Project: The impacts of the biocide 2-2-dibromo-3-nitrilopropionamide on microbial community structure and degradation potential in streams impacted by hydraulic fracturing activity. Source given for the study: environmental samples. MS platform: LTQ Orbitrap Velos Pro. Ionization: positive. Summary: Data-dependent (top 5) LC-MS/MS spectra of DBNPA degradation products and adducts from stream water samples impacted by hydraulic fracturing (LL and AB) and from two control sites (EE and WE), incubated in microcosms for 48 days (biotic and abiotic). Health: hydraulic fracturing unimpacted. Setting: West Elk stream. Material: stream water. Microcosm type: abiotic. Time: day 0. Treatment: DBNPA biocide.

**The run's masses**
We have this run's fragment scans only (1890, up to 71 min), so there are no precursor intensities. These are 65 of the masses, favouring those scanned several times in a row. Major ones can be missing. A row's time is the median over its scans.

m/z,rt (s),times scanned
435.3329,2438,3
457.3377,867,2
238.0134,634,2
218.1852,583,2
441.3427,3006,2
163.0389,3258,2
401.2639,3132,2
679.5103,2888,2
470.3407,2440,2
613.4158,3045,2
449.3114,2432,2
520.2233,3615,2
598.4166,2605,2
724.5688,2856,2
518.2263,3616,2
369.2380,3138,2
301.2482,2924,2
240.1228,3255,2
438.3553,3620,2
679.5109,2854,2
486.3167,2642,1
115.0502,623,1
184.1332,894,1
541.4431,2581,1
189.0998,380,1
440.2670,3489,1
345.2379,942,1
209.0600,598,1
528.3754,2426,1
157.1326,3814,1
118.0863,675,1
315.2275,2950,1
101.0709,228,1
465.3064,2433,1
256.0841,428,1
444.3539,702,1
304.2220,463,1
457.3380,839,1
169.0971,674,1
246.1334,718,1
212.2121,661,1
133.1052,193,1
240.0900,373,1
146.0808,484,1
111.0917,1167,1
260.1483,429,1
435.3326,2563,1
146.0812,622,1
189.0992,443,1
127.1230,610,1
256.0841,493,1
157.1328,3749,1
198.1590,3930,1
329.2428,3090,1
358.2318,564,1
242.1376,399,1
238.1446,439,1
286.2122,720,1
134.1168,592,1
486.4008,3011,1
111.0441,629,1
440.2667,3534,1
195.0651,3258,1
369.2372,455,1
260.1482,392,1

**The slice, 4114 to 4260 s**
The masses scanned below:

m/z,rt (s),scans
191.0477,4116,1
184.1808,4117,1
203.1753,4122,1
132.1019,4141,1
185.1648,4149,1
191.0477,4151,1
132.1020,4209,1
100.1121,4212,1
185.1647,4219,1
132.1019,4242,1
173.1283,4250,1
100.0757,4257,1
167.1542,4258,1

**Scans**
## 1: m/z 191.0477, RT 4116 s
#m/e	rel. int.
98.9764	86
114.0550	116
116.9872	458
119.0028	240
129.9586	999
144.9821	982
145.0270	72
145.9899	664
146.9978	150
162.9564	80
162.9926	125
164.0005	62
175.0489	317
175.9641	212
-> Reads as metal adduct ion.

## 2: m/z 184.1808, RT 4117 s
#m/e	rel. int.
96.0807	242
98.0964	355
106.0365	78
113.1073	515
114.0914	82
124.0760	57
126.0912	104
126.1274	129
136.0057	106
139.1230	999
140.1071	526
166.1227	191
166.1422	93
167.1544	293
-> Best ion formula, uncertain: C10H22N3+. Another ion of the same compound would help confirm this.
Peak formulas, by exact mass: m/z 96.0807 C6H10N+ loss of C4H12N2 | m/z 98.0964 C6H12N+ loss of C4H10N2 | m/z 113.1073 C6H13N2+ loss of C4H9N | m/z 126.1274 C8H16N+ loss of C2H6N2 | m/z 139.1230 C8H15N2+ loss of C2H7N | m/z 167.1544 C10H19N2+ loss of NH3

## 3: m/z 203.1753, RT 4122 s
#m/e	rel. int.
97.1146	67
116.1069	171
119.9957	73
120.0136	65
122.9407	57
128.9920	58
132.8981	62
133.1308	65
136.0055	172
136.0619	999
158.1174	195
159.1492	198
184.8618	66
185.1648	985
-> Mass differences fit H2O to 185.1648, C2H7N to 158.1174.

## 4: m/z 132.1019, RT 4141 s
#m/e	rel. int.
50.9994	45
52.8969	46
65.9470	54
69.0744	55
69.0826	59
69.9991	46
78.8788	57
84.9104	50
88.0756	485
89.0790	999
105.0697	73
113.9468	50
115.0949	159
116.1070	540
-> Likely formula C6H13NO2 ([M+H]+, ion C6H14NO2+). Much of the strong signal is not assigned to this ion.

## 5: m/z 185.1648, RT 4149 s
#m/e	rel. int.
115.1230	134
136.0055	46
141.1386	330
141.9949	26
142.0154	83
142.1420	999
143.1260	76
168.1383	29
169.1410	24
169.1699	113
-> Ion formula C10H21N2O+; adduct and structure open. Much of the strong signal is not assigned to this ion.

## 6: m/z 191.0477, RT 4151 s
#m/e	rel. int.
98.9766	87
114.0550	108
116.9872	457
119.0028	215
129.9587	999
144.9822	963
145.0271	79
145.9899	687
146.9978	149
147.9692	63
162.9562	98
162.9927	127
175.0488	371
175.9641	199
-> Reads as metal adduct ion.

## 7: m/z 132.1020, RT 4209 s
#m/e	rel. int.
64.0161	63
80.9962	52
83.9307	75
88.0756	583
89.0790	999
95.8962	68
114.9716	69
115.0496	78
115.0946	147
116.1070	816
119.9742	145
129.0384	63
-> Likely formula C6H13NO2 ([M+H]+, ion C6H14NO2+).

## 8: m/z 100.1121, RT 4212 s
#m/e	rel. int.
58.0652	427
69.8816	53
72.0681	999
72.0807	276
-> Likely formula C6H13N ([M+H]+, ion C6H14N+). Much of the strong signal is not assigned to this ion.

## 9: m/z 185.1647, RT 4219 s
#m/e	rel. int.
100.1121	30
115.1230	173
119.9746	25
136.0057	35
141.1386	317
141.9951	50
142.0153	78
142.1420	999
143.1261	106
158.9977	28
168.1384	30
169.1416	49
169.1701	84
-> Ion formula C10H21N2O+; adduct and structure open. Much of the strong signal is not assigned to this ion.

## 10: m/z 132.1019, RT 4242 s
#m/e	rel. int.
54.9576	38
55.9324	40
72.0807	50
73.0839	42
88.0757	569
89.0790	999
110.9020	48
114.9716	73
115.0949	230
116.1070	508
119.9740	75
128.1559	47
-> Likely formula C6H13NO2 ([M+H]+, ion C6H14NO2+). Much of the strong signal is not assigned to this ion.

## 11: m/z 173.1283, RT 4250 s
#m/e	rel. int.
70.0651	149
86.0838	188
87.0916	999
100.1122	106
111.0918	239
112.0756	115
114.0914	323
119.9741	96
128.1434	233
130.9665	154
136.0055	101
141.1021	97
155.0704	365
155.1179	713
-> Likely formula C8H16N2O2 ([M+H]+, ion C8H17N2O2+).
Peak formulas, by exact mass: m/z 70.0651 C4H8N+ | m/z 87.0916 C4H11N2+ loss of C4H6O2 | m/z 100.1122 C6H14N+ loss of C2H3NO2 | m/z 111.0918 C6H11N2+ loss of C2H6O2 | m/z 112.0756 C6H10NO+ loss of C2H7NO | m/z 114.0914 C6H12NO+ loss of C2H5NO | m/z 141.1021 C7H13N2O+ loss of CH4O | m/z 155.1179 C8H15N2O+ loss of H2O

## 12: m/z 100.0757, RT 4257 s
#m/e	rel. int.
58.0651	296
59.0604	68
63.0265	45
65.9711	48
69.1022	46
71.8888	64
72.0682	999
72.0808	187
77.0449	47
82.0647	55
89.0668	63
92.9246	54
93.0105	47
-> Ion formula C5H10NO+; adduct and structure open. Much of the strong signal is not assigned to this ion.

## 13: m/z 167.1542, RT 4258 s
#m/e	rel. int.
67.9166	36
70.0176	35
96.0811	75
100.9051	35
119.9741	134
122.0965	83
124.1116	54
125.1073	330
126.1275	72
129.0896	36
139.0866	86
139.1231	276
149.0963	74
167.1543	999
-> Best ion formula, uncertain: C10H19N2+.
Peak formulas, by exact mass: m/z 96.0811 C6H10N+ loss of C4H9N | m/z 122.0965 C8H12N+ loss of C2H7N | m/z 124.1116 C8H14N+ loss of C2H5N | m/z 125.1073 C7H13N2+ loss of C3H6 | m/z 126.1275 C8H16N+ loss of C2H3N | m/z 139.1231 C8H15N2+ loss of C2H4 | m/z 167.1543 C10H19N2+ precursor

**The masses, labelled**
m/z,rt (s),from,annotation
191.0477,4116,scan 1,probably a metal adduct ion
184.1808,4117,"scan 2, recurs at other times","tentatively C10H22N3+ (perhaps background, or a peak's tail)"
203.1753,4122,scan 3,unlabelled
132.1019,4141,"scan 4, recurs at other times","probably C6H13NO2 [M+H]+ (the spectrum may be mixed) (perhaps background, or a peak's tail)"
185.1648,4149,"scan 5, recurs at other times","probably C10H21N2O+ (the spectrum may be mixed) (perhaps background, or a peak's tail)"
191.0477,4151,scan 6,probably a metal adduct ion
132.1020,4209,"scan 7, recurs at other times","probably C6H13NO2 [M+H]+ (perhaps background, or a peak's tail)"
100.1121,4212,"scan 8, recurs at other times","probably C6H13N [M+H]+ (the spectrum may be mixed) (perhaps background, or a peak's tail)"
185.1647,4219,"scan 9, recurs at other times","probably C10H21N2O+ (the spectrum may be mixed) (perhaps background, or a peak's tail)"
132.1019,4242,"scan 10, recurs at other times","probably C6H13NO2 [M+H]+ (the spectrum may be mixed) (perhaps background, or a peak's tail)"
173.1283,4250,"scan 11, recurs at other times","probably C8H16N2O2 [M+H]+ (perhaps background, or a peak's tail)"
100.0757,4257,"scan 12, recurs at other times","probably C5H10NO+ (the spectrum may be mixed) (perhaps background, or a peak's tail)"
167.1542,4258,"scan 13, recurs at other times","tentatively C10H19N2+ (perhaps background, or a peak's tail)"